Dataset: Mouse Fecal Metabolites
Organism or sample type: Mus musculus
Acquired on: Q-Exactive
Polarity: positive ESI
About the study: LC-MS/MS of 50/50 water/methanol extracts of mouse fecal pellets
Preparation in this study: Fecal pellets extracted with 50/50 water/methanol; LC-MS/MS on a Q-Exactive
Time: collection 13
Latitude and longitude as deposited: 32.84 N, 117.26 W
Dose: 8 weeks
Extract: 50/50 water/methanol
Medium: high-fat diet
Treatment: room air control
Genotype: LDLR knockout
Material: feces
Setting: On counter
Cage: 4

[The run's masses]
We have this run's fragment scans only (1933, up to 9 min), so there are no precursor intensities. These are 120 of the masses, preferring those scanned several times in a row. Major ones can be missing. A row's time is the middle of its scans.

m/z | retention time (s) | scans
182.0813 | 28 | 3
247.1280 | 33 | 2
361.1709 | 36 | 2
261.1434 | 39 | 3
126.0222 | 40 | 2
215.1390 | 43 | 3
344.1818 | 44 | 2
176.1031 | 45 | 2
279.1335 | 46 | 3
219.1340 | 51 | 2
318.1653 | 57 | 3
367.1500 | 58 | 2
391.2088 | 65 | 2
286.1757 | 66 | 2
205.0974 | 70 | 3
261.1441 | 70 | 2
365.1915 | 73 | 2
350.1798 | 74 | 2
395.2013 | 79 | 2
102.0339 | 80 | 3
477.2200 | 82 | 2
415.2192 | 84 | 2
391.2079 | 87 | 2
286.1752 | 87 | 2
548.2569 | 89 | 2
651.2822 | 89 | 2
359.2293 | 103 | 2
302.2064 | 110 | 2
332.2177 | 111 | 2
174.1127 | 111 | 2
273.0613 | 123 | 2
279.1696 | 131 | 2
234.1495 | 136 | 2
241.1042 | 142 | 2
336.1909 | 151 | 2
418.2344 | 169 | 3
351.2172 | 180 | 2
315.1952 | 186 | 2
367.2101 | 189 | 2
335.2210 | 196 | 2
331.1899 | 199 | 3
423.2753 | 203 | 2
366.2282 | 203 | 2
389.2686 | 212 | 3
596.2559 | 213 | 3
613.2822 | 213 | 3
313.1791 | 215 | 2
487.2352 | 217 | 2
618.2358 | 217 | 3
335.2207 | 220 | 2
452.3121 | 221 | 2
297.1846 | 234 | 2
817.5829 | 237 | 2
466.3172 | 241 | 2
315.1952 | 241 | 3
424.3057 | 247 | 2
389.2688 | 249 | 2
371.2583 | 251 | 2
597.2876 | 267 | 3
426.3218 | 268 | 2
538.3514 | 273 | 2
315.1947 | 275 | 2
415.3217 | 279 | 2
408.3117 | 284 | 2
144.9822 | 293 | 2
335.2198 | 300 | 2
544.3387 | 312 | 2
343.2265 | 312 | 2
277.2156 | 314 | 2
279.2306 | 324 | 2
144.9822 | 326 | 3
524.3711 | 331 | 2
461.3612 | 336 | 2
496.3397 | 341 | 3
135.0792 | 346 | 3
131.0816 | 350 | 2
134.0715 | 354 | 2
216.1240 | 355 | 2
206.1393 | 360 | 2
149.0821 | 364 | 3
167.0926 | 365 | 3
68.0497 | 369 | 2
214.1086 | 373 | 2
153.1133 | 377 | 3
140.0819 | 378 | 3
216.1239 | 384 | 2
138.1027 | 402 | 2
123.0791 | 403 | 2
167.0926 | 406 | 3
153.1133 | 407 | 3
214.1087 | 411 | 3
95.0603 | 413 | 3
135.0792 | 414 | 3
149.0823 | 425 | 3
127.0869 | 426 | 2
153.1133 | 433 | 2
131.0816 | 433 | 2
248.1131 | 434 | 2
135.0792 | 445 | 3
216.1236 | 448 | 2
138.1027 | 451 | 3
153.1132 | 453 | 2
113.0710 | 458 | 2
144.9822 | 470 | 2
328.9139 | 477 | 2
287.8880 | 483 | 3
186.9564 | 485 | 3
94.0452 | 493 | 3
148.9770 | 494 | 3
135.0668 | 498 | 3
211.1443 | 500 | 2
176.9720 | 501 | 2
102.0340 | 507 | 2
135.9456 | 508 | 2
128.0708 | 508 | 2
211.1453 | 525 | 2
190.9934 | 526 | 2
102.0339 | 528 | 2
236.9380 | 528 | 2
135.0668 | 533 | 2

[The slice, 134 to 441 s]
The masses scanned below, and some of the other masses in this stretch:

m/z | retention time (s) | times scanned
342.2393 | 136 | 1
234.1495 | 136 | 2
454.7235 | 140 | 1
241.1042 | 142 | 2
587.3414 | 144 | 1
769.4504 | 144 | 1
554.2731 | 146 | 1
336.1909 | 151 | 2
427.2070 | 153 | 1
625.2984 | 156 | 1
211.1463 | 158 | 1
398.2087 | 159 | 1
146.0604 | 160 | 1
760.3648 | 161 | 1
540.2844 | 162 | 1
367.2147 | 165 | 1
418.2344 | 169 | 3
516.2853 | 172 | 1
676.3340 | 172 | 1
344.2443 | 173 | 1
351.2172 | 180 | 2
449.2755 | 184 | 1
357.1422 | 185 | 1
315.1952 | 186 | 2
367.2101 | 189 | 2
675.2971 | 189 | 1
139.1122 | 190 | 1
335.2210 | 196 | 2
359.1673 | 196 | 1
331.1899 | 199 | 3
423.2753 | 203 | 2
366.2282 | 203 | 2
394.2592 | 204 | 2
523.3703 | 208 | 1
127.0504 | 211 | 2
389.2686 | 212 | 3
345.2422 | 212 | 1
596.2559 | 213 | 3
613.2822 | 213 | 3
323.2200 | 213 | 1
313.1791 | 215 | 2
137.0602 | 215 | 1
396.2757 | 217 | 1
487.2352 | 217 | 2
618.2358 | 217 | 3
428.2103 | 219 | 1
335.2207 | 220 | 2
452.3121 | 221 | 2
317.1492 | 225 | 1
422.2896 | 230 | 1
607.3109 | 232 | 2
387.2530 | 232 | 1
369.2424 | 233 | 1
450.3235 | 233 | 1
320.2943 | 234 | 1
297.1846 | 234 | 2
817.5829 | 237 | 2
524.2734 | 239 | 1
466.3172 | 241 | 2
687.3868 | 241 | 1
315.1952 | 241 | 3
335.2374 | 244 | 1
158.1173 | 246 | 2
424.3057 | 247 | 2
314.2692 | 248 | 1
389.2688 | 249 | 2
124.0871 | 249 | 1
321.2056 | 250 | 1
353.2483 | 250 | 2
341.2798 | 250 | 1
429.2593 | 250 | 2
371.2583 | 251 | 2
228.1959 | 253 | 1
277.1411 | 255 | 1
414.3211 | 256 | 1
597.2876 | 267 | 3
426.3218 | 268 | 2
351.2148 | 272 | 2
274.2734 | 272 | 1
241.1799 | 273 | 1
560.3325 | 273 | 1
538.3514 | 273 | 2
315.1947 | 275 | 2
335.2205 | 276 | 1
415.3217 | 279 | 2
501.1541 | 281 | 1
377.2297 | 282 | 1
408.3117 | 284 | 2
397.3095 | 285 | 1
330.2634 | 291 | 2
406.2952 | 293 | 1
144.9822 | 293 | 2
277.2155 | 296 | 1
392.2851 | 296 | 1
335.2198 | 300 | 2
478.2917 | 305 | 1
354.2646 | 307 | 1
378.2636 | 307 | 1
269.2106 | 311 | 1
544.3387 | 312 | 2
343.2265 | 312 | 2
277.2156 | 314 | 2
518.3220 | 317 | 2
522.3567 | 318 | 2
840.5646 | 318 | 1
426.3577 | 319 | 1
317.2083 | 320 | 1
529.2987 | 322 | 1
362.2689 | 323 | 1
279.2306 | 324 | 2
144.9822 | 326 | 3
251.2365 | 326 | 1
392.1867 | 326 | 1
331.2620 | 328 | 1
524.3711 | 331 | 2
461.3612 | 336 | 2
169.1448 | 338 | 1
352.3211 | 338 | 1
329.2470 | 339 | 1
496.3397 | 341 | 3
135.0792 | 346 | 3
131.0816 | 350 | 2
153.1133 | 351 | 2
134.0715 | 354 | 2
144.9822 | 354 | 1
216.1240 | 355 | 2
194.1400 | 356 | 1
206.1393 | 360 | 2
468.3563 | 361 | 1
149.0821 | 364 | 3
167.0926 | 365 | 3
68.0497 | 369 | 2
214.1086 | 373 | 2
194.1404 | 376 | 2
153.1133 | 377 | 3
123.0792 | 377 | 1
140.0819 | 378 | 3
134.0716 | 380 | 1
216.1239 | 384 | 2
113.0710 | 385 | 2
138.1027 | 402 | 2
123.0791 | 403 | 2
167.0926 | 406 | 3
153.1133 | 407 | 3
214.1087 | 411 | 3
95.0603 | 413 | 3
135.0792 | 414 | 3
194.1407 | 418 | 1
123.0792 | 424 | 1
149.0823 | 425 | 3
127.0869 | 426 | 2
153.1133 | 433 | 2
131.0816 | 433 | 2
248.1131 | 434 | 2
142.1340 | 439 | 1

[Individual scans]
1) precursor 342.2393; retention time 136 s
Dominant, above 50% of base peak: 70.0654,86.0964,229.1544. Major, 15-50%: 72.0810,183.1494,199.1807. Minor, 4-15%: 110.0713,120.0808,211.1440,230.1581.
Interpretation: Ion C17H32N3O4+, likely [M+H]+ of C17H31N3O4; structure open. Likely class: Carboxylic acids and derivatives.
Peak formulas, by exact mass: m/z 70.0654 C4H8N+; m/z 72.0810 C4H10N+; m/z 86.0964 C5H12N+; m/z 110.0713 C5H8N3+; m/z 120.0808 C8H10N+; m/z 183.1494 C10H19N2O+ loss of C7H13NO3; m/z 199.1807 C11H23N2O+ loss of C6H9NO3; m/z 211.1440 C11H19N2O2+ loss of C6H13NO2; m/z 229.1544 C11H21N2O3+ loss of C6H11NO
Candidates for C17H31N3O4 [M+H]+, with the chance of each: 0.13 diprotin A, CCC(C)C(N)C(=O)N1CCCC1C(=O)NC(C(=O)O)C(C)CC; 0.05 Ile-Leu-Pro, CCC(C)C(N)C(=O)NC(CC(C)C)C(=O)N1CCCC1C(=O)O; 0.04 Ile-Ile-Pro, CCC(C)C(N)C(=O)NC(C(=O)N1CCCC1C(=O)O)C(C)CC; 0.78 none of these

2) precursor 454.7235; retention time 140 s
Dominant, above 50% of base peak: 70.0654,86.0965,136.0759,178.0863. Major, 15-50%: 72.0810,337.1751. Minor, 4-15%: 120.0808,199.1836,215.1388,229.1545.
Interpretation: By mass alone: 136.0759 C8H10NO+, 120.0808 C8H10N+, 86.0965 C5H12N+, 72.0810 C4H10N+, 70.0654 C4H8N+.

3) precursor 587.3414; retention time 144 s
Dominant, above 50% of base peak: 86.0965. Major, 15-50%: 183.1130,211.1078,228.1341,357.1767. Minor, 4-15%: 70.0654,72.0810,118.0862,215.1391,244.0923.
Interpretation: Ion C26H47N6O9+, likely [M+H]+ of C26H46N6O9; structure open. Likely class: Polypeptides.
Peak formulas, by exact mass: m/z 70.0654 C4H8N+; m/z 72.0810 C4H10N+; m/z 86.0965 C5H12N+; m/z 118.0862 C5H12NO2+; m/z 183.1130 C9H15N2O2+; m/z 211.1078 C10H15N2O3+; m/z 215.1391 C10H19N2O3+; m/z 228.1341 C10H18N3O3+; m/z 244.0923 C9H14N3O5+; m/z 357.1767 C15H25N4O6+

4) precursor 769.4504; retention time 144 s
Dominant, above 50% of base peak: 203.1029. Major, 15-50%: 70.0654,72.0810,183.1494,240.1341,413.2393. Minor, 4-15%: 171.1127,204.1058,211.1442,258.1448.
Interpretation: Ion C35H61N8O11+, likely [M+H]+ of C35H60N8O11; structure open. Likely class: Polypeptides.
Peak formulas, by exact mass: m/z 70.0654 C4H8N+; m/z 72.0810 C4H10N+; m/z 171.1127 C8H15N2O2+; m/z 183.1494 C10H19N2O+; m/z 211.1442 C11H19N2O2+; m/z 240.1341 C11H18N3O3+

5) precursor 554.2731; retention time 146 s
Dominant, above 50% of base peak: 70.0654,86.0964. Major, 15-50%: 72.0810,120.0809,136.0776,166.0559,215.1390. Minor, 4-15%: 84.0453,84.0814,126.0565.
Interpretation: By mass alone: 120.0809 C8H10N+, 86.0964 C5H12N+, 84.0814 C5H10N+, 84.0453 C4H6NO+, 72.0810 C4H10N+, 70.0654 C4H8N+.

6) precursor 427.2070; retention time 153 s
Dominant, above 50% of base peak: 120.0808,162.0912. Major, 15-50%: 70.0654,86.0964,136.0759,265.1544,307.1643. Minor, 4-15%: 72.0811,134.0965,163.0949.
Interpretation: Tentative composition C20H31N2O8+.
Peak formulas, by exact mass: m/z 70.0654 C4H8N+; m/z 72.0811 C4H10N+; m/z 86.0964 C5H12N+; m/z 120.0808 C8H10N+; m/z 134.0965 C9H12N+; m/z 136.0759 C8H10NO+; m/z 162.0912 C10H12NO+; m/z 265.1544 C14H21N2O3+ loss of C6H10O5; m/z 307.1643 C16H23N2O4+ loss of C4H8O4

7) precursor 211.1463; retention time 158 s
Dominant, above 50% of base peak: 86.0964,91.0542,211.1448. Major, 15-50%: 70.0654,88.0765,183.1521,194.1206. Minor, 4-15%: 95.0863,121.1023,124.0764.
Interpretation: Losses from the precursor: NH3 to 194.1206, CO to 183.1521. By mass alone: 124.0764 C7H10NO+, 95.0863 C7H11+, 91.0542 C7H7+, 88.0765 C4H10NO+, 70.0654 C4H8N+.

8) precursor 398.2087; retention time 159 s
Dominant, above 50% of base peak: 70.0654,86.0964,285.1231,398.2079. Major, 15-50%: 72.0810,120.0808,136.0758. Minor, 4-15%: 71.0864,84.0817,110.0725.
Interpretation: Tentative composition C22H28N3O4+. Another ion of the same compound would help confirm this.
Peak formulas, by exact mass: m/z 70.0654 C4H8N+; m/z 71.0864 C5H11+; m/z 72.0810 C4H10N+; m/z 84.0817 C5H10N+; m/z 86.0964 C5H12N+; m/z 120.0808 C8H10N+; m/z 136.0758 C8H10NO+; m/z 285.1231 C16H17N2O3+ loss of C6H11NO; m/z 398.2079 C22H28N3O4+ (precursor)

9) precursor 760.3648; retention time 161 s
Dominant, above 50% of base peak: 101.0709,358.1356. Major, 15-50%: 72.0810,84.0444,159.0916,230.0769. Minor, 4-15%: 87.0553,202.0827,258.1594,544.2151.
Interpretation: Ion C34H50N9O11+, likely [M+H]+ of C34H49N9O11; structure open. Likely class: Polypeptides.
Peak formulas, by exact mass: m/z 72.0810 C4H10N+; m/z 84.0444 C4H6NO+; m/z 87.0553 C3H7N2O+; m/z 101.0709 C4H9N2O+; m/z 159.0916 C10H11N2+; m/z 230.0769 C8H12N3O5+; m/z 258.1594 C15H20N3O+
Candidates for C34H49N9O11 [M+H]+, with the chance of each: 0.20 CC(C)C(NC(=O)C(NC(=O)C(Cc1c[nH]c2ccccc12)NC(=O)C(CCC(N)=O)NC(=O)C(CC(=O)O)NC(=O)C(N)CC(N)=O)C(C)C)C(=O)O (in silico); 0.80 none of these

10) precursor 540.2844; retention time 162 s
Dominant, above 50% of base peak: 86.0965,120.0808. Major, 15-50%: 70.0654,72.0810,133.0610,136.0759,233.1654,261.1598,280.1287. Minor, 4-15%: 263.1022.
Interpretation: The ion is C28H38N5O6+. Likely class: Polypeptides.
Peak formulas, by exact mass: m/z 70.0654 C4H8N+; m/z 72.0810 C4H10N+; m/z 86.0965 C5H12N+; m/z 120.0808 C8H10N+; m/z 133.0610 C4H9N2O3+; m/z 136.0759 C8H10NO+; m/z 233.1654 C14H21N2O+; m/z 261.1598 C15H21N2O2+; m/z 263.1022 C13H15N2O4+; m/z 280.1287 C13H18N3O4+

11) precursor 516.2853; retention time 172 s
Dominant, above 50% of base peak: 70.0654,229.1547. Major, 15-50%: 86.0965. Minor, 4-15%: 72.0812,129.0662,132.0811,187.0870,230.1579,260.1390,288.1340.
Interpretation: Ion C26H38N5O6+, likely [M+H]+ of C26H37N5O6; structure open.
Peak formulas, by exact mass: m/z 70.0654 C4H8N+; m/z 72.0812 C4H10N+; m/z 86.0965 C5H12N+; m/z 129.0662 C5H9N2O2+; m/z 132.0811 C9H10N+; m/z 187.0870 C11H11N2O+; m/z 229.1547 C11H21N2O3+; m/z 260.1390 C14H18N3O2+; m/z 288.1340 C15H18N3O3+
Candidates for C26H37N5O6 [M+H]+, with the chance of each: 0.09 CCC(C)C(NC(=O)C1CCCN1C(=O)C(Cc1c[nH]c2ccccc12)NC(=O)C(N)C(C)O)C(=O)O (in silico); 0.04 CC(C)CC(NC(=O)C1CCCN1C(=O)C(Cc1c[nH]c2ccccc12)NC(=O)C(N)C(C)O)C(=O)O (in silico); 0.87 none of these

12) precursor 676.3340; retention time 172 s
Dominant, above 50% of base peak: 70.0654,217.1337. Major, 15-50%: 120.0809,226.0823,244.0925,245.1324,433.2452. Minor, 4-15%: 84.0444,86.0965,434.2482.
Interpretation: Ion C31H46N7O10+, likely [M+H]+ of C31H45N7O10; structure open. Likely class: Polypeptides.
Peak formulas, by exact mass: m/z 70.0654 C4H8N+; m/z 84.0444 C4H6NO+; m/z 86.0965 C5H12N+; m/z 120.0809 C8H10N+; m/z 217.1337 C13H17N2O+; m/z 226.0823 C9H12N3O4+; m/z 244.0925 C9H14N3O5+; m/z 245.1324 C19H17+

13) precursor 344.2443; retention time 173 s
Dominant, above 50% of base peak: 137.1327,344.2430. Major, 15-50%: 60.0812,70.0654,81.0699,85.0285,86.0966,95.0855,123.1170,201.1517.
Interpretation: Level 3: CAR 11:1;O | C18H33NO5 | [M+H]+.
Peak formulas, by exact mass: m/z 60.0812 C3H10N+; m/z 70.0654 C4H8N+; m/z 81.0699 C6H9+; m/z 85.0285 C4H5O2+; m/z 86.0966 C5H12N+; m/z 95.0855 C7H11+; m/z 123.1170 C9H15+; m/z 137.1327 C10H17+; m/z 344.2430 C18H34NO5+ (precursor)

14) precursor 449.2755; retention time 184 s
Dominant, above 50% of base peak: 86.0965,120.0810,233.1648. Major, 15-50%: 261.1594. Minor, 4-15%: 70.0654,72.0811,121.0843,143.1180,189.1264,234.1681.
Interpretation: Ion C23H37N4O5+, likely [M+H]+ of C23H36N4O5; structure open. Likely class: Polypeptides.
Peak formulas, by exact mass: m/z 70.0654 C4H8N+; m/z 72.0811 C4H10N+; m/z 86.0965 C5H12N+; m/z 120.0810 C8H10N+; m/z 143.1180 C7H15N2O+; m/z 233.1648 C14H21N2O+; m/z 261.1594 C15H21N2O2+ loss of C8H16N2O3

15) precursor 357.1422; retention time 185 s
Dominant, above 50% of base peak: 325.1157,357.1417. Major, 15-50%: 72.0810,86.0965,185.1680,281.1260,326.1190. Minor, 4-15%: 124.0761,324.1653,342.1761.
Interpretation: Ion C17H22N2NaO5+, likely [M+Na]+ of C17H22N2O5; structure open. Another ion of the same compound would help confirm this.
Peak formulas, by exact mass: m/z 72.0810 C4H10N+; m/z 86.0965 C5H12N+; m/z 124.0761 C7H10NO+; m/z 281.1260 C15H18N2NaO2+ loss of C2H4O3; m/z 325.1157 C16H18N2NaO4+ loss of CH4O; m/z 357.1417 C17H22N2NaO5+ (precursor)

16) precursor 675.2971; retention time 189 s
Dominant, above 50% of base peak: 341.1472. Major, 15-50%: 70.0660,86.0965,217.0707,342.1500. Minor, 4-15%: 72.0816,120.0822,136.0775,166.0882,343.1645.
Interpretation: By mass alone: 86.0965 C5H12N+, 72.0816 C4H10N+, 70.0660 C4H8N+.

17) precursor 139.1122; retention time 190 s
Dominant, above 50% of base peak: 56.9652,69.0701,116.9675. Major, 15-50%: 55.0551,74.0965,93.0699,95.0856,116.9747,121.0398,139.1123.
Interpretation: Ion C9H15O+, likely [M+H]+ of C9H14O; structure open.

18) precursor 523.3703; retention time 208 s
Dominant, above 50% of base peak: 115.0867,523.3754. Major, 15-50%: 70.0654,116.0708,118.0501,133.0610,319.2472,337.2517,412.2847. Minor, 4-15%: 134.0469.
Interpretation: By mass alone: 118.0501 C4H8NO3+, 116.0708 C5H10NO2+, 115.0867 C5H11N2O+, 70.0654 C4H8N+.

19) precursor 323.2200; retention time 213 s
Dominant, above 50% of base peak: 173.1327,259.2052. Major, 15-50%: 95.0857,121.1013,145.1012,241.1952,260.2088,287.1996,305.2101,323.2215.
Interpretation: Ion C19H31O4+, likely [M+H]+ of C19H30O4; structure open.
Peak formulas, by exact mass: m/z 95.0857 C7H11+; m/z 121.1013 C9H13+; m/z 145.1012 C11H13+ loss of C8H18O4; m/z 173.1327 C13H17+ loss of C6H14O4; m/z 241.1952 C18H25+; m/z 259.2052 C18H27O+ loss of CH2O2 + H2O; m/z 287.1996 C19H27O2+ loss of 2 H2O; m/z 305.2101 C19H29O3+ loss of H2O; m/z 323.2215 C19H31O4+ (precursor)

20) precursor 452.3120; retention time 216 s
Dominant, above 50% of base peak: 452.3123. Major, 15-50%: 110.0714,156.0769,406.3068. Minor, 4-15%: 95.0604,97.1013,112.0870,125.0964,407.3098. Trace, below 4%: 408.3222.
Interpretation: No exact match. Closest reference: FA 18:2 amide of histidine ([M+H]+ 418.3064), shifted by +34.0055 (+H2O2). Ion C24H42N3O5+, neutral C24H41N3O5. The scaffold is a hypothesis.
Peak formulas, by exact mass: m/z 95.0604 C5H7N2+; m/z 110.0714 C5H8N3+; m/z 112.0870 C5H10N3+; m/z 156.0769 C6H10N3O2+; m/z 406.3068 C23H40N3O3+ loss of CH2O2; m/z 452.3123 C24H42N3O5+ (precursor)

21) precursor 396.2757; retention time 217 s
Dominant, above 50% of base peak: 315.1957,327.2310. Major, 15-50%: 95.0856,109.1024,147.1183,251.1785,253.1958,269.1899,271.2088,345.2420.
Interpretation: Ion C22H38NO5+, likely [M+NH4]+ of C22H34O5; structure open.

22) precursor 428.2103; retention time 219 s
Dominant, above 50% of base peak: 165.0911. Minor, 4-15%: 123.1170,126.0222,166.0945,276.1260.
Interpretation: The ion is C21H34NO6S+.
Peak formulas, by exact mass: m/z 123.1170 C9H15+; m/z 126.0222 C2H8NO3S+; m/z 165.0911 C10H13O2+; m/z 276.1260 C12H22NO4S+ loss of C9H12O2

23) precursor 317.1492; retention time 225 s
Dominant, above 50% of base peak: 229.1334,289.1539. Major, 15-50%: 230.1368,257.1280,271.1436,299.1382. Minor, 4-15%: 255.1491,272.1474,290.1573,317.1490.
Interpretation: Ion C17H21N2O4+, likely [M+H]+ of C17H20N2O4; structure open. Likely class: Tetrapyrroles and derivatives.
Peak formulas, by exact mass: m/z 229.1334 C14H17N2O+ loss of C3H4O3; m/z 255.1491 C16H19N2O+ loss of CH2O3; m/z 257.1280 C15H17N2O2+ loss of C2H4O2; m/z 271.1436 C16H19N2O2+ loss of CH2O2; m/z 289.1539 C16H21N2O3+ loss of CO; m/z 299.1382 C17H19N2O3+ loss of H2O; m/z 317.1490 C17H21N2O4+ (precursor)
Candidates for C17H20N2O4 [M+H]+, with the chance of each: 0.11 CCC1=C(C)C(=O)NC1=Cc1[nH]c(C=O)c(CCC(=O)O)c1C (in silico); 0.05 CCC1=C(C)C(=Cc2[nH]c(C=O)c(CCC(=O)O)c2C)NC1=O (in silico); 0.84 none of these

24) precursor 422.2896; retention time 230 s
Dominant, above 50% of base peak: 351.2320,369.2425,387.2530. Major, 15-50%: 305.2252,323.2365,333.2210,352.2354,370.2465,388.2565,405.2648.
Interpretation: [M+NH4]+ of C24H36O5; a weak lead is 3a-7,12-diketo-cholanic-acid, CC(CCC(=O)O)C1CCC2C3C(=O)CC4CC(O)CCC4(C)C3CC(=O)C12C or something close to it. Likely class: Steroids and steroid derivatives.
Peak formulas, by exact mass: m/z 305.2252 C23H29+; m/z 323.2365 C23H31O+; m/z 333.2210 C24H29O+; m/z 351.2320 C24H31O2+; m/z 369.2425 C24H33O3+ loss of 2 H2O + NH3; m/z 387.2530 C24H35O4+ loss of H2O + NH3; m/z 405.2648 C24H37O5+ loss of NH3
Candidates for C24H36O5 [M+NH4]+, with the chance of each: 0.34 3a-7,12-diketo-cholanic-acid, CC(CCC(=O)O)C1CCC2C3C(=O)CC4CC(O)CCC4(C)C3CC(=O)C12C; 0.05 3alpha-Hydroxy-1,7-dioxo-5beta-cholan-24-oic Acid, CC(CCC(=O)O)C1CCC2C3C(=O)CC4CC(O)CC(=O)C4(C)C3CCC12C; 0.03 CC(CCC(=O)O)C1CCC2C3CC(=O)C4CC(=O)CCC4(C)C3CC(O)C12C; 0.58 none of these

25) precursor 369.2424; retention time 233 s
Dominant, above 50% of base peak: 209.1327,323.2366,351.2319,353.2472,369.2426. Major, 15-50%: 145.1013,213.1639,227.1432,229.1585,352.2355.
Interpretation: Comes out with scan 24, and the two masses fit one molecule, C24H36O5, as [M+NH4]+ there and [M+H-2H2O]+ here. So this ion is probably C24H33O3+.
Peak formulas, by exact mass: m/z 145.1013 C11H13+; m/z 209.1327 C16H17+ loss of C8H16O3; m/z 213.1639 C16H21+ loss of C8H12O3; m/z 227.1432 C16H19O+ loss of C8H14O2; m/z 229.1585 C16H21O+ loss of C8H12O2; m/z 323.2366 C23H31O+ loss of CH2O2; m/z 351.2319 C24H31O2+ loss of H2O; m/z 369.2426 C24H33O3+ (precursor)

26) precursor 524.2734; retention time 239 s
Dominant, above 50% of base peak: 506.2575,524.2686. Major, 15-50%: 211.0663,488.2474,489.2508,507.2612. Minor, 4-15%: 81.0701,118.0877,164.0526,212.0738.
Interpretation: By mass alone: 81.0701 C6H9+.

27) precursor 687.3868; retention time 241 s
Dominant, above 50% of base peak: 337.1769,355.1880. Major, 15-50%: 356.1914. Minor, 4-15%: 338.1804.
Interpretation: The ion is C40H56NaO8+.
Peak formulas, by exact mass: m/z 337.1769 C20H26NaO3+; m/z 355.1880 C20H28NaO4+

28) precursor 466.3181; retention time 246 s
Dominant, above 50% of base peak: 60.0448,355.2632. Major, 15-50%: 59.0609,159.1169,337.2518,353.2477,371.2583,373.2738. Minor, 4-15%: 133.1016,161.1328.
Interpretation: [M+H]+ of C26H43NO6; a weak lead is glycohyocholic acid, CC(CCC(=O)NCC(=O)O)C1CCC2C3C(O)C(O)C4CC(O)CCC4(C)C3CCC12C or something close to it. A better scan would help confirm this.
Peak formulas, by exact mass: m/z 60.0448 C2H6NO+; m/z 133.1016 C10H13+; m/z 159.1169 C12H15+; m/z 161.1328 C12H17+; m/z 337.2518 C24H33O+; m/z 353.2477 C24H33O2+; m/z 355.2632 C24H35O2+; m/z 371.2583 C24H35O3+; m/z 373.2738 C24H37O3+ loss of C2H7NO3
Candidates for C26H43NO6 [M+H]+, with the chance of each: 0.05 glycohyocholic acid, CC(CCC(=O)NCC(=O)O)C1CCC2C3C(O)C(O)C4CC(O)CCC4(C)C3CCC12C; 0.04 CC(CCC(=O)NCC(=O)O)C1CCC2C3CC(O)C4(O)CC(O)CCC4(C)C3CCC12C; 0.04 CC(CCC(=O)NCC(=O)O)C1CCC2C3(O)CCC4CC(O)CCC4(C)C3CC(O)C12C; 0.87 none of these

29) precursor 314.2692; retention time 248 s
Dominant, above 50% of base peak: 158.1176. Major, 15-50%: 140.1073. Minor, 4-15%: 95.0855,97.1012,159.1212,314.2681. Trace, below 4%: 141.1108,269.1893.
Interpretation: The ion is C18H36NO3+.
Peak formulas, by exact mass: m/z 95.0855 C7H11+; m/z 97.1012 C7H13+; m/z 140.1073 C8H14NO+ loss of C10H22O2; m/z 158.1176 C8H16NO2+ loss of C10H20O; m/z 314.2681 C18H36NO3+ (precursor)

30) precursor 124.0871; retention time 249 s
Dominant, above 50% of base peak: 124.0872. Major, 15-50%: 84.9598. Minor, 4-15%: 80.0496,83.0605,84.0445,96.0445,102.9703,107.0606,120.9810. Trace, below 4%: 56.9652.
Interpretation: Tentative composition C6H10N3+. The call may need more than this one scan.

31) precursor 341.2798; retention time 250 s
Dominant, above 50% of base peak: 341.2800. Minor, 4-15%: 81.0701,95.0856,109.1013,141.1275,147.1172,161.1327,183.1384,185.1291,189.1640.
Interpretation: Formula candidates: C19H37N2O3+ 0.69. If right, neutral C19H36N2O3, [M+H]+. Assuming C19H37N2O3+: assigned ions: 185.1291 C9H17N2O2+, 183.1384 C11H19O2+, 161.1327 C12H17+, 147.1172 C11H15+, 141.1275 C9H17O+, 109.1013 C8H13+, 95.0856 C7H11+, 81.0701 C6H9+.

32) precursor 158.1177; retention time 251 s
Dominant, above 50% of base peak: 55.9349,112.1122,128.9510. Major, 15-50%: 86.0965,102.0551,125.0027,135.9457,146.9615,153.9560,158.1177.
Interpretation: Ion C8H16NO2+, likely [M+H]+ of C8H15NO2; structure open. Some main peaks are unassigned, so the spectrum may be mixed.

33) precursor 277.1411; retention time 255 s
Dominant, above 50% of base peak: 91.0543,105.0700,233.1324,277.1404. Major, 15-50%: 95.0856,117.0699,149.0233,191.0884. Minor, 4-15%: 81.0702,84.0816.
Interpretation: By mass alone: 105.0700 C8H9+, 95.0856 C7H11+, 91.0543 C7H7+, 84.0816 C5H10N+, 81.0702 C6H9+.

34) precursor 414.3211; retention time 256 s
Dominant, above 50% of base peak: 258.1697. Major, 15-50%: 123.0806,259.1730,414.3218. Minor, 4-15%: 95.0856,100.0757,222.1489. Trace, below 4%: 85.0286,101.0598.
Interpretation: Ion C23H44NO5+, likely [M+H]+ of C23H43NO5; structure open. A better scan would help confirm this.
Peak formulas, by exact mass: m/z 95.0856 C7H11+; m/z 100.0757 C5H10NO+; m/z 123.0806 C8H11O+; m/z 222.1489 C13H20NO2+; m/z 258.1697 C13H24NO4+ loss of C10H20O; m/z 414.3218 C23H44NO5+ (precursor)

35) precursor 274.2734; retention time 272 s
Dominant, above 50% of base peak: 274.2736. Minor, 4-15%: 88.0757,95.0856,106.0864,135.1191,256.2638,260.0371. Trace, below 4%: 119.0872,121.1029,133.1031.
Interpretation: The ion is C16H36NO2+.
Peak formulas, by exact mass: m/z 95.0856 C7H11+; m/z 256.2638 C16H34NO+ loss of H2O; m/z 274.2736 C16H36NO2+ (precursor)

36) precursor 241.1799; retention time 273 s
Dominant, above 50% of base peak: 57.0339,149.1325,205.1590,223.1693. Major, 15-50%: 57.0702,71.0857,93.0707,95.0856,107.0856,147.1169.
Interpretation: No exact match. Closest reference: FA 18:1;O2 ([M+H-H2O]+ 297.2424), shifted by -56.0626 (-C4H8). That gives C14H25O3+. Treat the relationship as a lead only.
Peak formulas, by exact mass: m/z 57.0339 C3H5O+ loss of C11H20O2; m/z 57.0702 C4H9+ loss of C10H16O3; m/z 71.0857 C5H11+ loss of C9H14O3; m/z 93.0707 C7H9+ loss of C7H16O3; m/z 95.0856 C7H11+ loss of C7H14O3; m/z 107.0856 C8H11+ loss of C6H14O3; m/z 147.1169 C11H15+; m/z 149.1325 C11H17+ loss of C3H8O3; m/z 205.1590 C14H21O+ loss of 2 H2O; m/z 223.1693 C14H23O2+ loss of H2O

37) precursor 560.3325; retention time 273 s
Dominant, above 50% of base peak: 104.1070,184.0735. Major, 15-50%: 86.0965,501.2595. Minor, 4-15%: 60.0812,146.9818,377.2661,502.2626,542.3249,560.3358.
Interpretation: Ion C28H51NO8P+, likely [M+H]+ of C28H50NO8P; structure open. A better scan would help confirm this.
Peak formulas, by exact mass: m/z 60.0812 C3H10N+; m/z 86.0965 C5H12N+; m/z 104.1070 C5H14NO+; m/z 184.0735 C5H15NO4P+; m/z 501.2595 C25H42O8P+ loss of C3H9N; m/z 542.3249 C28H49NO7P+ loss of H2O; m/z 560.3358 C28H51NO8P+ (precursor)

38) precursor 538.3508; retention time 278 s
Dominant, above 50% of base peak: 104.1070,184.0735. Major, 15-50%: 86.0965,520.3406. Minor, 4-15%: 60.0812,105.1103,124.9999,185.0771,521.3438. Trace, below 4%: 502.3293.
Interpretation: Lipid LPC 18:1;O (C26H52NO8P, [M+H]+); chains and positions are not fixed.
Peak formulas, by exact mass: m/z 60.0812 C3H10N+; m/z 86.0965 C5H12N+; m/z 104.1070 C5H14NO+; m/z 124.9999 C2H6O4P+; m/z 184.0735 C5H15NO4P+; m/z 520.3406 C26H51NO7P+ loss of H2O

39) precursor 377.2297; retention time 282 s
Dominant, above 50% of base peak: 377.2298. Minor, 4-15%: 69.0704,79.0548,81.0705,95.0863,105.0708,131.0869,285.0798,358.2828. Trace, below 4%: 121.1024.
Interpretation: Tentative composition C20H34NaO5+.
Peak formulas, by exact mass: m/z 69.0704 C5H9+; m/z 79.0548 C6H7+; m/z 81.0705 C6H9+; m/z 95.0863 C7H11+; m/z 105.0708 C8H9+; m/z 377.2298 C20H34NaO5+ (precursor)

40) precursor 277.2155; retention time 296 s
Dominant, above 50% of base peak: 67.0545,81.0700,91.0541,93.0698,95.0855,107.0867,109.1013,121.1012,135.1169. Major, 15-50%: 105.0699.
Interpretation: [M+H]+ of FA 18:4, C18H28O2; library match, given at the level the spectrum supports. Class: fatty acid.
Peak formulas, by exact mass: m/z 67.0545 C5H7+; m/z 81.0700 C6H9+ loss of C12H20O2; m/z 91.0541 C7H7+ loss of C11H22O2; m/z 93.0698 C7H9+ loss of C11H20O2; m/z 95.0855 C7H11+ loss of C11H18O2; m/z 105.0699 C8H9+ loss of C10H20O2; m/z 109.1013 C8H13+ loss of C10H16O2; m/z 121.1012 C9H13+ loss of C9H16O2; m/z 135.1169 C10H15+ loss of C8H14O2

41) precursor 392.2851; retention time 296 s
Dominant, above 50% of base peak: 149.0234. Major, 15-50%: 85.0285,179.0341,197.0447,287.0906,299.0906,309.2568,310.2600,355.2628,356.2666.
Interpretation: By mass alone: 85.0285 C4H5O2+.

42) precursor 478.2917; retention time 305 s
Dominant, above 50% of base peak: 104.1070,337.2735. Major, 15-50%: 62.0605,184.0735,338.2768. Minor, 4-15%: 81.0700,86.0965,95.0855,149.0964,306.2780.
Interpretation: The ion is C23H45NO7P+. Likely class: Glycerophospholipids.
Peak formulas, by exact mass: m/z 62.0605 C2H8NO+; m/z 81.0700 C6H9+; m/z 86.0965 C5H12N+; m/z 95.0855 C7H11+; m/z 104.1070 C5H14NO+; m/z 149.0964 C10H13O+; m/z 184.0735 C5H15NO4P+; m/z 306.2780 C20H36NO+ loss of C3H9O6P; m/z 337.2735 C21H37O3+ loss of C2H8NO4P

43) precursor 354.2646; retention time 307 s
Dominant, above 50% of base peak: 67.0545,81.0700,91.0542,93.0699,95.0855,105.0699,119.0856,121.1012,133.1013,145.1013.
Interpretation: The ion is C20H36NO4+.
Peak formulas, by exact mass: m/z 67.0545 C5H7+; m/z 81.0700 C6H9+; m/z 91.0542 C7H7+; m/z 93.0699 C7H9+; m/z 95.0855 C7H11+; m/z 105.0699 C8H9+; m/z 119.0856 C9H11+; m/z 121.1012 C9H13+; m/z 133.1013 C10H13+; m/z 145.1013 C11H13+

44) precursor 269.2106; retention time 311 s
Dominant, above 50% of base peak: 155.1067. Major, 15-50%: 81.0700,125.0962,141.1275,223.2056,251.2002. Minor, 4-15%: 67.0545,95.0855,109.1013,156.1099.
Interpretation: The ion is C16H29O3+.
Peak formulas, by exact mass: m/z 67.0545 C5H7+; m/z 81.0700 C6H9+ loss of C10H20O3; m/z 95.0855 C7H11+ loss of C9H18O3; m/z 109.1013 C8H13+ loss of C8H16O3; m/z 125.0962 C8H13O+ loss of C8H16O2; m/z 141.1275 C9H17O+ loss of C7H12O2; m/z 155.1067 C9H15O2+ loss of C7H14O; m/z 223.2056 C15H27O+ loss of CH2O2; m/z 251.2002 C16H27O2+ loss of H2O

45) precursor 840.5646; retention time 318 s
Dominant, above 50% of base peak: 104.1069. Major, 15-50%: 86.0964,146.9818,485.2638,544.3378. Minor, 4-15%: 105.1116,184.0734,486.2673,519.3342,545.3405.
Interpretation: By mass alone: 104.1069 C5H14NO+, 86.0964 C5H12N+.

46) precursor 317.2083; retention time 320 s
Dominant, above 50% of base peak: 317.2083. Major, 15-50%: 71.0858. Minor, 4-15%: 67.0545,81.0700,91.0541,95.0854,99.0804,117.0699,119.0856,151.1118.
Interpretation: Ion C18H30NaO3+, likely [M+Na]+ of C18H30O3; structure open.
Peak formulas, by exact mass: m/z 67.0545 C5H7+; m/z 71.0858 C5H11+; m/z 81.0700 C6H9+; m/z 91.0541 C7H7+; m/z 95.0854 C7H11+; m/z 99.0804 C6H11O+; m/z 117.0699 C9H9+; m/z 119.0856 C9H11+ loss of C9H19NaO3; m/z 151.1118 C10H15O+ loss of C8H15NaO2; m/z 317.2083 C18H30NaO3+ (precursor)

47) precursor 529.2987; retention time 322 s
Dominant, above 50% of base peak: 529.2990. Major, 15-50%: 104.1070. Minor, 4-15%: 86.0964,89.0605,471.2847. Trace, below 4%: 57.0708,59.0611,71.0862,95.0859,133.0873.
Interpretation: By mass alone: 104.1070 C5H14NO+, 95.0859 C7H11+, 89.0605 C4H9O2+, 86.0964 C5H12N+, 71.0862 C5H11+, 59.0611 C2H7N2+, 57.0708 C4H9+.

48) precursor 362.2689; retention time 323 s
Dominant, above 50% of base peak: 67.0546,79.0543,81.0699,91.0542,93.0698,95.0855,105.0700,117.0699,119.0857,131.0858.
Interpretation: The ion is C22H36NO3+.
Peak formulas, by exact mass: m/z 67.0546 C5H7+; m/z 79.0543 C6H7+; m/z 81.0699 C6H9+; m/z 91.0542 C7H7+; m/z 93.0698 C7H9+; m/z 95.0855 C7H11+; m/z 105.0700 C8H9+; m/z 117.0699 C9H9+; m/z 119.0857 C9H11+; m/z 131.0858 C10H11+

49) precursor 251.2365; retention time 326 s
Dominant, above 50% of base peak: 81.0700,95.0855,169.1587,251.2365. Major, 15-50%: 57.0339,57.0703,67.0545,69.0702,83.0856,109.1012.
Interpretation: The ion is C17H31O+. Likely class: Organooxygen compounds.
Peak formulas, by exact mass: m/z 57.0339 C3H5O+ loss of C14H26; m/z 57.0703 C4H9+ loss of C13H22O; m/z 67.0545 C5H7+ loss of C12H24O; m/z 69.0702 C5H9+ loss of C12H22O; m/z 81.0700 C6H9+ loss of C11H22O; m/z 83.0856 C6H11+ loss of C11H20O; m/z 95.0855 C7H11+ loss of C10H20O; m/z 109.1012 C8H13+ loss of C9H18O; m/z 169.1587 C11H21O+ loss of C6H10; m/z 251.2365 C17H31O+ (precursor)

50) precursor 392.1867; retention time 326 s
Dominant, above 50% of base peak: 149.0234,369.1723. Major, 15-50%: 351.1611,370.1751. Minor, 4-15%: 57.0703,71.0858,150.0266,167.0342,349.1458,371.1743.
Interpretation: By mass alone: 71.0858 C5H11+, 57.0703 C4H9+.

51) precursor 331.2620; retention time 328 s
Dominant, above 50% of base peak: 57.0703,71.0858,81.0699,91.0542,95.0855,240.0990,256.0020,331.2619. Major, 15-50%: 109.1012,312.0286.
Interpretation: By mass alone: 109.1012 C8H13+, 95.0855 C7H11+, 91.0542 C7H7+, 81.0699 C6H9+, 71.0858 C5H11+, 57.0703 C4H9+.

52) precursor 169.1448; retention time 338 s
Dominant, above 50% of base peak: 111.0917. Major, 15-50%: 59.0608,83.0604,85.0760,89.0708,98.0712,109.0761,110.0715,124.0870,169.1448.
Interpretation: The ion is C8H17N4+.
Peak formulas, by exact mass: m/z 59.0608 C2H7N2+ loss of C6H10N2; m/z 83.0604 C4H7N2+ loss of C4H10N2; m/z 85.0760 C4H9N2+ loss of C4H8N2; m/z 98.0712 C4H8N3+ loss of C4H9N; m/z 109.0761 C6H9N2+ loss of C2H8N2; m/z 110.0715 C5H8N3+ loss of C3H9N; m/z 111.0917 C6H11N2+ loss of C2H6N2; m/z 124.0870 C6H10N3+ loss of C2H7N; m/z 169.1448 C8H17N4+ (precursor)

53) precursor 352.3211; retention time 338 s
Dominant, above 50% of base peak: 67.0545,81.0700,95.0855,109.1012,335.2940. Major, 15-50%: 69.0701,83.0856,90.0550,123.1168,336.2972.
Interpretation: The ion is C22H42NO2+. Likely class: Fatty Acyls.
Peak formulas, by exact mass: m/z 67.0545 C5H7+; m/z 69.0701 C5H9+; m/z 81.0700 C6H9+; m/z 83.0856 C6H11+; m/z 95.0855 C7H11+; m/z 109.1012 C8H13+; m/z 123.1168 C9H15+; m/z 335.2940 C22H39O2+ loss of NH3

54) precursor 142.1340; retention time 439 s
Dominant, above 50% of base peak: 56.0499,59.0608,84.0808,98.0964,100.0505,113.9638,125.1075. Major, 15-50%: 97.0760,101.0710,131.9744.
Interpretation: The ion is C7H16N3+.
Peak formulas, by exact mass: m/z 56.0499 C3H6N+ loss of C4H10N2; m/z 59.0608 C2H7N2+ loss of C5H9N; m/z 84.0808 C5H10N+ loss of C2H6N2; m/z 97.0760 C5H9N2+ loss of C2H7N; m/z 98.0964 C6H12N+ loss of CH4N2; m/z 125.1075 C7H13N2+ loss of NH3

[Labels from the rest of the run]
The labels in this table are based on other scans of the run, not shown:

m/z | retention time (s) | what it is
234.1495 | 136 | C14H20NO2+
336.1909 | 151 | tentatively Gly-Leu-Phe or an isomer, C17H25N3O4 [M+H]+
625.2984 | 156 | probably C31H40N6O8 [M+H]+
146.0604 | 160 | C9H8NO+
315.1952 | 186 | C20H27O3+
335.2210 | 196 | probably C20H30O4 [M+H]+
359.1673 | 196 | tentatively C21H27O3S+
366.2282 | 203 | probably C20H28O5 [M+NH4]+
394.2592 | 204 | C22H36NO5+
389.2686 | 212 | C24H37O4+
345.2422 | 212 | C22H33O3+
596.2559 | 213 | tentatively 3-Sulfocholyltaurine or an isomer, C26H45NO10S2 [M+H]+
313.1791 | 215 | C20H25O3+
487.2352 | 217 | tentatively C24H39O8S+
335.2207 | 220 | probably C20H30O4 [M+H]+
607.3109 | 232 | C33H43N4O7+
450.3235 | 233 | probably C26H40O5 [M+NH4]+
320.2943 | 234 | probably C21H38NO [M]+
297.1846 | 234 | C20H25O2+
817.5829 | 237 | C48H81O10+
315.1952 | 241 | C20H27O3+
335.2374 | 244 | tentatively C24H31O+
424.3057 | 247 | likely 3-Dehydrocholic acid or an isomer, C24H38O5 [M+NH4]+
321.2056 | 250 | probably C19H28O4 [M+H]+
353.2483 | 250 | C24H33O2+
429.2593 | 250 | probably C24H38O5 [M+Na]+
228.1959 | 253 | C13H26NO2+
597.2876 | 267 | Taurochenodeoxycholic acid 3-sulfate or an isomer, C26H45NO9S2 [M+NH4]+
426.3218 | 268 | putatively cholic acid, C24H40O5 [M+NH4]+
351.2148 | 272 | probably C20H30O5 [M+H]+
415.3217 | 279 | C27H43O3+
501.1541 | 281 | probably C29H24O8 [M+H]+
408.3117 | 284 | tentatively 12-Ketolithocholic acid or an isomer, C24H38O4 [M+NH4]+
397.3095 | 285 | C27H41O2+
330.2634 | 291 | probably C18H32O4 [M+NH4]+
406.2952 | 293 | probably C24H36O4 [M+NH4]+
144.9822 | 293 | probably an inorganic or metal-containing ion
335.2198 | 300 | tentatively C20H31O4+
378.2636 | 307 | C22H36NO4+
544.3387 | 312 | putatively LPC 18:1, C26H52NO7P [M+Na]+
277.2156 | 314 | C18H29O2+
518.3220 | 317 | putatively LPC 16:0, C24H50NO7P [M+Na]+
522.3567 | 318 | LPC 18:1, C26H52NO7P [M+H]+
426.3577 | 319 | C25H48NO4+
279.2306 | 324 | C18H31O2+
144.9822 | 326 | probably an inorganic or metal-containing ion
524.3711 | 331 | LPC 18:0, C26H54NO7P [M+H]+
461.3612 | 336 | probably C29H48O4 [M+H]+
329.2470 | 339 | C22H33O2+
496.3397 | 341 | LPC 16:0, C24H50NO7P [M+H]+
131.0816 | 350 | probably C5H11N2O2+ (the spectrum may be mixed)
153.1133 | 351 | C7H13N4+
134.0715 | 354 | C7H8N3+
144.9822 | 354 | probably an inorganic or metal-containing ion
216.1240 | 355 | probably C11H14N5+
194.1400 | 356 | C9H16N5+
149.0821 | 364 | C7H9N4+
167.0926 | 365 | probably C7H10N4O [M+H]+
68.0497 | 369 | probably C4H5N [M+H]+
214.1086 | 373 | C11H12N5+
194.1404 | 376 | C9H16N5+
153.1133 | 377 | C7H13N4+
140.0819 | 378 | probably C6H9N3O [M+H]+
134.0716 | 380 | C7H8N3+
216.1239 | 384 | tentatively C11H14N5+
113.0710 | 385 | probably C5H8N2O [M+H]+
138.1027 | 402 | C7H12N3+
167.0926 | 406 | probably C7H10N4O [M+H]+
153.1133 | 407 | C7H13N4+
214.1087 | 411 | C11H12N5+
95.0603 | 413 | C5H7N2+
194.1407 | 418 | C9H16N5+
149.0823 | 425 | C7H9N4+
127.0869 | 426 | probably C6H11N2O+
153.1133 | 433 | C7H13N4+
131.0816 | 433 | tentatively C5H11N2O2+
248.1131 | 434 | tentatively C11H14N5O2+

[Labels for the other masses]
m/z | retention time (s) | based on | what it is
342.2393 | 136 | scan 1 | probably C17H31N3O4 [M+H]+
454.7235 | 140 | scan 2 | unassigned
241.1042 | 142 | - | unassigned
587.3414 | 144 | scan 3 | probably C26H46N6O9 [M+H]+
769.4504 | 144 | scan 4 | probably C35H60N8O11 [M+H]+
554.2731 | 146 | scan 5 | unassigned
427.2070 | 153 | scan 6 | tentatively C20H31N2O8+
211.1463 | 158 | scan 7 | unassigned
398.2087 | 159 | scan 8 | tentatively C22H28N3O4+
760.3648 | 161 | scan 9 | probably C34H49N9O11 [M+H]+
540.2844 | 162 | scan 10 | C28H38N5O6+
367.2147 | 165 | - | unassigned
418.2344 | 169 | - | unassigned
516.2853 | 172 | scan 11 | probably C26H37N5O6 [M+H]+
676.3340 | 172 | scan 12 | probably C31H45N7O10 [M+H]+
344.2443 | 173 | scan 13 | CAR 11:1;O, C18H33NO5 [M+H]+
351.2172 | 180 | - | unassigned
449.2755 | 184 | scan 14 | probably C23H36N4O5 [M+H]+
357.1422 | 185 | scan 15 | probably C17H22N2O5 [M+Na]+
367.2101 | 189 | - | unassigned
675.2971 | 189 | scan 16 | unassigned
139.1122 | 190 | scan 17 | probably C9H14O [M+H]+
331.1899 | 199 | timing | probably [M+H-H2O]+ of the molecule that gives 366.2282 (C20H28O5)
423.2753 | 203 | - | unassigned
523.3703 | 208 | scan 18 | unassigned
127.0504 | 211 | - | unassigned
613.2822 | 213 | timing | probably [M+NH4]+ of the molecule that gives 596.2559 (tentatively 3-Sulfocholyltaurine or an isomer)
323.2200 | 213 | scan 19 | probably C19H30O4 [M+H]+
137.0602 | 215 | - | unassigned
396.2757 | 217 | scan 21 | probably C22H34O5 [M+NH4]+
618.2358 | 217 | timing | probably [M+Na]+ of the molecule that gives 596.2559 (tentatively 3-Sulfocholyltaurine or an isomer)
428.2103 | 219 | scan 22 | C21H34NO6S+
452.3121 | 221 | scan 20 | probably C24H41N3O5 [M+H]+
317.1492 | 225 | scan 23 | probably C17H20N2O4 [M+H]+
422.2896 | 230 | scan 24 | tentatively 3a-7,12-diketo-cholanic-acid or an isomer, C24H36O5 [M+NH4]+
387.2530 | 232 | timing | probably [M+H-H2O]+ of the molecule that gives 422.2896 (tentatively 3a-7,12-diketo-cholanic-acid or an isomer)
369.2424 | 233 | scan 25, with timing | probably [M+H-2H2O]+ of the molecule that gives 422.2896 (tentatively 3a-7,12-diketo-cholanic-acid or an isomer)
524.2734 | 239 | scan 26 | unassigned
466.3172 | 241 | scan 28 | tentatively glycohyocholic acid or an isomer, C26H43NO6 [M+H]+
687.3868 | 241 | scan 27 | C40H56NaO8+
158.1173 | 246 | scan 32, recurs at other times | probably C8H15NO2 [M+H]+ (the spectrum may be mixed) (perhaps background, or a peak's tail)
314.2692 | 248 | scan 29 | C18H36NO3+
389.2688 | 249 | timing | probably [M+H-H2O]+ of the molecule that gives 424.3057 (likely 3-Dehydrocholic acid or an isomer)
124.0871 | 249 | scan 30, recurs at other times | tentatively C6H10N3+ (perhaps background, or a peak's tail)
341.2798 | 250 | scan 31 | unassigned
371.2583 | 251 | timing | probably [M+H-2H2O]+ of the molecule that gives 424.3057 (likely 3-Dehydrocholic acid or an isomer)
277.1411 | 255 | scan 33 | unassigned
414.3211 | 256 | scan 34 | probably C23H43NO5 [M+H]+
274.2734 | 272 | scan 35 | C16H36NO2+
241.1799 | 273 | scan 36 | C14H25O3+
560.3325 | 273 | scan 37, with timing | probably C28H50NO8P [M+H]+, though it may just be [M+Na]+ of the molecule that gives 538.3514 (LPC 18:1;O)
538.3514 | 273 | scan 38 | LPC 18:1;O, C26H52NO8P [M+H]+
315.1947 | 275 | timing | probably [M+H-2H2O]+ of the molecule that gives 351.2148 (C20H30O5)
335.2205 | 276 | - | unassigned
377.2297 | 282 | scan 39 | tentatively C20H34NaO5+
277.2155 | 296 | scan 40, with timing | putatively FA 18:4, C18H28O2 [M+H]+, though it may just be [M+H-2H2O]+ of the molecule that gives 330.2634 (C18H32O4)
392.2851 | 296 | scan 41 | unassigned
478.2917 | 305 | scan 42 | C23H45NO7P+
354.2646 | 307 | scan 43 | C20H36NO4+
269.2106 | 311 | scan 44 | C16H29O3+
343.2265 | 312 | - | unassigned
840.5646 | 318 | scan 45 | unassigned
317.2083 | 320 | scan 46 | probably C18H30O3 [M+Na]+
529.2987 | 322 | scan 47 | unassigned
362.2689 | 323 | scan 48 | C22H36NO3+
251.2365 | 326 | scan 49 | C17H31O+
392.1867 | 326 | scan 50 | unassigned
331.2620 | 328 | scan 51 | unassigned
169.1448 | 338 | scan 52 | C8H17N4+
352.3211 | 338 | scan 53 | C22H42NO2+
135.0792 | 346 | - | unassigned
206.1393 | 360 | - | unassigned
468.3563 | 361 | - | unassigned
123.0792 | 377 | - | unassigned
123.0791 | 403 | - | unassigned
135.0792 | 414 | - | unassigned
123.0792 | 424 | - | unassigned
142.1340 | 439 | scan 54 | C7H16N3+

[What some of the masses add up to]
- At 203 s, 2 masses probably come from one molecule, C20H28O5: 366.2282 [M+NH4]+ and 331.1899 [M+H-H2O]+.
- At 213 s, 3 masses probably come from one molecule, tentatively 3-Sulfocholyltaurine or an isomer (C26H45NO10S2): 596.2559 [M+H]+, 618.2358 [M+Na]+ and 613.2822 [M+NH4]+.
- At 230 s, 3 masses probably come from one molecule, tentatively 3a-7,12-diketo-cholanic-acid or an isomer (C24H36O5): 422.2896 [M+NH4]+, 387.2530 [M+H-H2O]+ and 369.2424 [M+H-2H2O]+.
- At 247 s, 3 masses probably come from one molecule, likely 3-Dehydrocholic acid or an isomer (C24H38O5): 424.3057 [M+NH4]+, 389.2688 [M+H-H2O]+ and 371.2583 [M+H-2H2O]+.
- At 272 s, 2 masses probably come from one molecule, C20H30O5: 351.2148 [M+H]+ and 315.1947 [M+H-2H2O]+.